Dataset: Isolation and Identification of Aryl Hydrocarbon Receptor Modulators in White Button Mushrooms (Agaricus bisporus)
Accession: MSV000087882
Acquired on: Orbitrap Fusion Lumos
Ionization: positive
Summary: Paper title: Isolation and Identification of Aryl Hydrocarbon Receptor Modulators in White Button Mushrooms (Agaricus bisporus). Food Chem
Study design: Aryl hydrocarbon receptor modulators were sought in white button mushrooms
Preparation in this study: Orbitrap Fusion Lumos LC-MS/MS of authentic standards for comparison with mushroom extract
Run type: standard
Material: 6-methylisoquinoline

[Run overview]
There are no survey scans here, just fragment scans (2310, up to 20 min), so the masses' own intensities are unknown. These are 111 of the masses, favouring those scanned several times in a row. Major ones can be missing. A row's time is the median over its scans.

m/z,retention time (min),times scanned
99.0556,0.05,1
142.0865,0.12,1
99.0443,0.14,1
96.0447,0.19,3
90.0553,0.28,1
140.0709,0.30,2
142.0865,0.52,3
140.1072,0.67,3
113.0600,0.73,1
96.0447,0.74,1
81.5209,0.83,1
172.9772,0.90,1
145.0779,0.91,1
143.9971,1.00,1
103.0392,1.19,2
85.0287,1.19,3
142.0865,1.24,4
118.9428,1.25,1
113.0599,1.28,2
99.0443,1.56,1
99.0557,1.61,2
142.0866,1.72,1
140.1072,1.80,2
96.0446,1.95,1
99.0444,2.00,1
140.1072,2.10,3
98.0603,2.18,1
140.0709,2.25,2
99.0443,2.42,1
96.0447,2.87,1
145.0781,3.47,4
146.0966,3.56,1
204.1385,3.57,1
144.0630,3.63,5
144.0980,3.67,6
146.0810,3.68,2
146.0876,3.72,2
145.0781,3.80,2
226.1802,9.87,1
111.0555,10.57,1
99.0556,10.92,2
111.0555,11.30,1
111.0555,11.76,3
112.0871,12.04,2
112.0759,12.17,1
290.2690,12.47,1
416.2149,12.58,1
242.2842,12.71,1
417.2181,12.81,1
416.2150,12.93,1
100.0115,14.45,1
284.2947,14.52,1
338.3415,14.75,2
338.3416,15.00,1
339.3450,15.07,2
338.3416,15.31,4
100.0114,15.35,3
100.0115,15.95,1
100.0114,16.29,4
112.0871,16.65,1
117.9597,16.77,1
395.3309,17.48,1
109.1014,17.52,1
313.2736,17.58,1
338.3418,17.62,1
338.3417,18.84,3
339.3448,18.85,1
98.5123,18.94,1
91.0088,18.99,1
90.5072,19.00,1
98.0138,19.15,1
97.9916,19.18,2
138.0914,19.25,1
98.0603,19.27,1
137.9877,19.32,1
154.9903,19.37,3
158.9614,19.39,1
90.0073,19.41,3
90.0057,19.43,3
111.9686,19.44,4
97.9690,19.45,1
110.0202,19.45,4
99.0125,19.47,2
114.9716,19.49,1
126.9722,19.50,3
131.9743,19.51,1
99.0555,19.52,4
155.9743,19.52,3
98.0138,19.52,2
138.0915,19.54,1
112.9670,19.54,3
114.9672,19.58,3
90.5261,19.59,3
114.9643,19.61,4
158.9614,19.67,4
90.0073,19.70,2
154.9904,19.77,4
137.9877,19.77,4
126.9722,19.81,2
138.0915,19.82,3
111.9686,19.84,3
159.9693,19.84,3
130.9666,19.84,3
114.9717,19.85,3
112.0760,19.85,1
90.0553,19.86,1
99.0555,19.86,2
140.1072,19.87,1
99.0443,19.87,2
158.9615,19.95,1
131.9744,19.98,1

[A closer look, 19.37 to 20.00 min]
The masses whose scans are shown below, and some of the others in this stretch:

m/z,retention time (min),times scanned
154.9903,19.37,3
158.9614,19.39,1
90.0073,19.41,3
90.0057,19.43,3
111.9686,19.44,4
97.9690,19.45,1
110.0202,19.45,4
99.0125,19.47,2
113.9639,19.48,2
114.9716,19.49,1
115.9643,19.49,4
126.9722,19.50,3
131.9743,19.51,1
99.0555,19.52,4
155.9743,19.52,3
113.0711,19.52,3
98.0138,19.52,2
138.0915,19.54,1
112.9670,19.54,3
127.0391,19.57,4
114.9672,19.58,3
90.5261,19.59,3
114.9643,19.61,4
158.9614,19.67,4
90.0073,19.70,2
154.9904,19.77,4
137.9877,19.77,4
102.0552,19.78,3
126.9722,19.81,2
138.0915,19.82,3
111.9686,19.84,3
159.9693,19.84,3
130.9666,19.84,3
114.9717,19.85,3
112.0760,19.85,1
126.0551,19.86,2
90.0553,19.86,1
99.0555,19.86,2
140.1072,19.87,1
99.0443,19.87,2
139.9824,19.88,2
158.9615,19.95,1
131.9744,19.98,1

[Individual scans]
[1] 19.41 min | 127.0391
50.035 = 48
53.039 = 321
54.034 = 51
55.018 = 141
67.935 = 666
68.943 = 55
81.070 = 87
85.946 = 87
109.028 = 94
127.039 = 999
Ion formula C6H7O3+; adduct and structure open.

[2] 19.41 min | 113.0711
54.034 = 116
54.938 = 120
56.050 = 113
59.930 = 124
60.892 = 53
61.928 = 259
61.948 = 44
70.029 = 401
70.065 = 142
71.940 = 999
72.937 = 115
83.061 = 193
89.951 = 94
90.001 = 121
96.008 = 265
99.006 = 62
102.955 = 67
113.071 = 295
Tentative composition C5H9N2O+. The call may need more than this one scan. Some main peaks are unassigned, so the spectrum may be mixed.

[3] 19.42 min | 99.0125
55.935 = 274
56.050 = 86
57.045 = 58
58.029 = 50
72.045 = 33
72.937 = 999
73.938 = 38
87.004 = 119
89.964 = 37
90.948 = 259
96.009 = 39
Not annotated.

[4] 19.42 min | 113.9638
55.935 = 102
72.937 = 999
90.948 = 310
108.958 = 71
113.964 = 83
Likely inorganic or metal-containing ion.

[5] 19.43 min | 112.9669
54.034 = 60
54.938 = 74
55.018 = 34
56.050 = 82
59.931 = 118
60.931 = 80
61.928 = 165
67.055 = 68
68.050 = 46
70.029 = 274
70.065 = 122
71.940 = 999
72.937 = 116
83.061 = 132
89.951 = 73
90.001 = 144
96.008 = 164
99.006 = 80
No confident match or formula.

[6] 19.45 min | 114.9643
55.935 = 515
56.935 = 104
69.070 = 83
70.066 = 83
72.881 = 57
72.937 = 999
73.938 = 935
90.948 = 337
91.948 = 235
Likely inorganic or metal-containing ion.

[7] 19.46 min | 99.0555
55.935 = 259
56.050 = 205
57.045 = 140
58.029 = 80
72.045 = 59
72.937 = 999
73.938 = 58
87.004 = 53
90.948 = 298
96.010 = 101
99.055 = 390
Tentative composition C4H7N2O+. Some main peaks are unassigned, so the spectrum may be mixed.

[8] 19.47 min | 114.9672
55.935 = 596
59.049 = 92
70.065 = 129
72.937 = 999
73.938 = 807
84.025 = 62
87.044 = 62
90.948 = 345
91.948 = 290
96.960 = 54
Likely inorganic or metal-containing ion.

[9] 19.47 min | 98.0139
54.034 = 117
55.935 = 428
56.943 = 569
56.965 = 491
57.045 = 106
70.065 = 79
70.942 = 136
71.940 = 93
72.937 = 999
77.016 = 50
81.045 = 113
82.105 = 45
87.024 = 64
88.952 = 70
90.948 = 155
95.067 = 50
Likely inorganic or metal-containing ion.

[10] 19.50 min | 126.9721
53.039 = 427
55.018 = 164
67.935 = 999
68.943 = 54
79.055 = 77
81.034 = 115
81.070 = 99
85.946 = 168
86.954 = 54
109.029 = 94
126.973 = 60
No confident match or formula.

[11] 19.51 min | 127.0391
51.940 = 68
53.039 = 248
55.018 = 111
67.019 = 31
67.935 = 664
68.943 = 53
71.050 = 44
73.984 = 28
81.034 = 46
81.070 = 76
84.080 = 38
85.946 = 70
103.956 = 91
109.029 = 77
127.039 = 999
Ion formula C6H7O3+; adduct and structure open.

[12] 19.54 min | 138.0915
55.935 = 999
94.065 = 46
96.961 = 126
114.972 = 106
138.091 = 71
Tentative composition C8H12NO+. Some main peaks are unassigned, so the spectrum may be mixed.

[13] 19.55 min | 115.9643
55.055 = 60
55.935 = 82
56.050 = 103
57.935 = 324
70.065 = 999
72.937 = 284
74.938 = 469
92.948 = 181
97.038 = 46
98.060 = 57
Likely nickel adduct ion: NiC2H4NO+. A better scan would help confirm this.

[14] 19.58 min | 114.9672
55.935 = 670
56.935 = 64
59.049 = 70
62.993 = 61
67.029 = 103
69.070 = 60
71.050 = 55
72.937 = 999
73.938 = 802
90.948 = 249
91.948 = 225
Likely inorganic or metal-containing ion.

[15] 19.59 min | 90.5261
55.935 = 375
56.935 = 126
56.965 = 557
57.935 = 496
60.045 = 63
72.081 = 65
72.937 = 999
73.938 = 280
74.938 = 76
Not annotated.

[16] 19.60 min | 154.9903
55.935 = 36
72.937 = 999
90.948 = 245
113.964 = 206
Likely inorganic or metal-containing ion.

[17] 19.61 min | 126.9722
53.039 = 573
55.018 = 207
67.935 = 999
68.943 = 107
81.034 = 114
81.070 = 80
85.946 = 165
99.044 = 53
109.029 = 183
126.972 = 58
Likely inorganic or metal-containing ion. A better scan would help confirm this.

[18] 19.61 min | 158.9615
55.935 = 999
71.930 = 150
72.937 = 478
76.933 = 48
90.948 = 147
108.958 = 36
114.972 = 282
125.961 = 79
Likely salt cluster ion.

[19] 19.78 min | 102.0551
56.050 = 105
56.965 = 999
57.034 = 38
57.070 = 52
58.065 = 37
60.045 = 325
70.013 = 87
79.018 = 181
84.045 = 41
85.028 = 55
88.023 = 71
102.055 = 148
Tentative composition C4H8NO2+. Some main peaks are unassigned, so the spectrum may be mixed.

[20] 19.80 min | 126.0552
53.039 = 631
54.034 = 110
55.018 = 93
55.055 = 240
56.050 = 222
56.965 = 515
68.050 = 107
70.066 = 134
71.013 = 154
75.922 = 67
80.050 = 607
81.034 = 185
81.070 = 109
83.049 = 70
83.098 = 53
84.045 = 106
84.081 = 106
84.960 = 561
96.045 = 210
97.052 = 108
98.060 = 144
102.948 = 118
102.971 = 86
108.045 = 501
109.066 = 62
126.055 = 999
C6H8NO2+; most likely C6H7NO2 as [M+H]+. No structure assigned.
Annotated peaks:
53.039 C4H5+ (C2H3NO2 lost)
54.034 C3H4N+ (C3H4O2 lost)
55.018 C3H3O+ (C3H5NO lost)
55.055 C4H7+ (C2HNO2 lost)
56.050 C3H6N+ (C3H2O2 lost)
68.050 C4H6N+ (C2H2O2 lost)
70.066 C4H8N+ (C2O2 lost)
71.013 C3H3O2+ (C3H5N lost)
80.050 C5H6N+ (CH2O2 lost)
81.034 C5H5O+ (CH3NO lost)
83.049 C5H7O+ (HNCO lost)
84.045 C4H6NO+ (C2H2O lost)
96.045 C5H6NO+ (CH2O lost)
98.060 C5H8NO+ (CO lost)
108.045 C6H6NO+ (H2O lost)
126.055 precursor
Possible structures for C6H7NO2 [M+H]+ (probability):
7-methyl-4H-1,4-oxazepin-5-one, CC1=CC(=O)NC=CO1 (0.07)
2-methyl-4H-1,4-oxazepin-5-one, CC1=CNC(=O)C=CO1 (0.06)
Cc1occc(=O)c1N (in silico) (0.04)
2-methyl-1,4-oxazepin-6-ol, CC1=CN=CC(O)=CO1 (0.03)
Cc1c(N)occc1=O (in silico) (0.03)
none of these (0.77)

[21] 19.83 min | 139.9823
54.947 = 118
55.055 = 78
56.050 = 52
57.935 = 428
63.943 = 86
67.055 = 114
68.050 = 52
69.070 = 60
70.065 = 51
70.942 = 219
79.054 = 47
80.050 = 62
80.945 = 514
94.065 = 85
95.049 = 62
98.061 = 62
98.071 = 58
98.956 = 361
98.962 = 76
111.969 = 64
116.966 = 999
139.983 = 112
Likely inorganic or metal-containing ion.

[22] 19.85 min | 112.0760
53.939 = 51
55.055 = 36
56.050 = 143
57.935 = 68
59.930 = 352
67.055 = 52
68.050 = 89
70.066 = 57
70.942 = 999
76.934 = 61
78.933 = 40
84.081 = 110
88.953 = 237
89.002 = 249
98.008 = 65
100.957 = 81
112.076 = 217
Ion formula C6H10NO+; adduct and structure open. This ion alone may not settle the call. Some main peaks are unassigned, so the spectrum may be mixed.

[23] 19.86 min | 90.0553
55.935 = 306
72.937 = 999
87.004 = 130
Tentative composition C3H8NO2+. Some main peaks are unassigned, so the spectrum may be mixed.

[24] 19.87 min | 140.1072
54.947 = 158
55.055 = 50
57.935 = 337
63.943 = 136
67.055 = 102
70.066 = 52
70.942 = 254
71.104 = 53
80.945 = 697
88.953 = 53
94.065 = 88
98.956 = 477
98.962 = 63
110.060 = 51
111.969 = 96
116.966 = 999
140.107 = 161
Fragments with one fitting formula: 110.060 C6H8NO+, 94.065 C6H8N+, 70.066 C4H8N+, 67.055 C5H7+.

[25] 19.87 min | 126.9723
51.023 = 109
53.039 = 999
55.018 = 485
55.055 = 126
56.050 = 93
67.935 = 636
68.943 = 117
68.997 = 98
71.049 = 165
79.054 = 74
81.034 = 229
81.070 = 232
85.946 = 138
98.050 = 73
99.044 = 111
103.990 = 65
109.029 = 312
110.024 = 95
Likely inorganic or metal-containing ion. A better scan would help confirm this.

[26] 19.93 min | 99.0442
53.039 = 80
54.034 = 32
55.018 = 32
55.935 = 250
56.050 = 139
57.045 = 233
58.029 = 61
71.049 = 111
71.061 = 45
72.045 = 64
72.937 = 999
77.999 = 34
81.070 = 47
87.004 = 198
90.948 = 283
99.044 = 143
Tentative composition C5H7O2+. Possibly formed in the source. Some main peaks are unassigned, so the spectrum may be mixed.

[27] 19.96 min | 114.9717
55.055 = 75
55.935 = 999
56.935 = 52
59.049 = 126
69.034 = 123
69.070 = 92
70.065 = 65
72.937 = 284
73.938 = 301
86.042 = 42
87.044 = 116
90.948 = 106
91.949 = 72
Likely inorganic or metal-containing ion.

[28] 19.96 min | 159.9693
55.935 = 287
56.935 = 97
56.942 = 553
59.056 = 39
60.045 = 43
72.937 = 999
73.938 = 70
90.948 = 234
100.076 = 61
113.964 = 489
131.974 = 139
Likely inorganic or metal-containing ion.

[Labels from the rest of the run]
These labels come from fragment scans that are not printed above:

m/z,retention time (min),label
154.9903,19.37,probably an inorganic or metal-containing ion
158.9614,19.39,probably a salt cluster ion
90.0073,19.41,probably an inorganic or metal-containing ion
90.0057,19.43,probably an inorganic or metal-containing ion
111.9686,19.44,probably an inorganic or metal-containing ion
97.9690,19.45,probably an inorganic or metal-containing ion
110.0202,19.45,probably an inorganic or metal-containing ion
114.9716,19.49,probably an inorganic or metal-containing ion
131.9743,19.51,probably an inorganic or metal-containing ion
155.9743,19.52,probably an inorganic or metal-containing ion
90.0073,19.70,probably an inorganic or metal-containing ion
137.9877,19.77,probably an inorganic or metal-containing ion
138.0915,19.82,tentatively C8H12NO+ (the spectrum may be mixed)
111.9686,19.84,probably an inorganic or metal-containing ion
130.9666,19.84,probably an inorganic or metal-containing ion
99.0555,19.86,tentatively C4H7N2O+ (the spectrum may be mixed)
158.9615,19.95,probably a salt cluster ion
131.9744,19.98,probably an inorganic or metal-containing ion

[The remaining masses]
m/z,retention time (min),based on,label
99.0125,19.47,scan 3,not assigned
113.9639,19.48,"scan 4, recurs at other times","probably an inorganic or metal-containing ion (perhaps background, or a peak's tail)"
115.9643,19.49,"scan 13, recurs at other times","probably a nickel adduct ion (perhaps background, or a peak's tail)"
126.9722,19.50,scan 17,probably an inorganic or metal-containing ion
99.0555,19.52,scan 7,tentatively C4H7N2O+ (the spectrum may be mixed)
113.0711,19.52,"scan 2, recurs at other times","tentatively C5H9N2O+ (the spectrum may be mixed) (perhaps background, or a peak's tail)"
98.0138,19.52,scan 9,probably an inorganic or metal-containing ion
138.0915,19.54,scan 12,tentatively C8H12NO+ (the spectrum may be mixed)
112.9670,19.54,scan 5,not assigned
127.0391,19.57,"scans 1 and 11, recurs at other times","probably C6H7O3+ (perhaps background, or a peak's tail)"
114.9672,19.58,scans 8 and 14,probably an inorganic or metal-containing ion
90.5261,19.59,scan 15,not assigned
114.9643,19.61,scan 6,probably an inorganic or metal-containing ion
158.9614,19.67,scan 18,probably a salt cluster ion
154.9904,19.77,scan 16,probably an inorganic or metal-containing ion
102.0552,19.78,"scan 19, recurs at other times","tentatively C4H8NO2+ (the spectrum may be mixed) (perhaps background, or a peak's tail)"
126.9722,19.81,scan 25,probably an inorganic or metal-containing ion
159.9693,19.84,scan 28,probably an inorganic or metal-containing ion
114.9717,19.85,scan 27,probably an inorganic or metal-containing ion
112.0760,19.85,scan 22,probably C6H10NO+ (the spectrum may be mixed)
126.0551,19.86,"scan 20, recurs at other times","probably C6H7NO2 [M+H]+ (perhaps background, or a peak's tail)"
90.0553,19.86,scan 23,tentatively C3H8NO2+ (the spectrum may be mixed)
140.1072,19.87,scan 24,not assigned
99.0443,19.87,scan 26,tentatively C5H7O2+ (the spectrum may be mixed)
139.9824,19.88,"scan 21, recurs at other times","probably an inorganic or metal-containing ion (perhaps background, or a peak's tail)"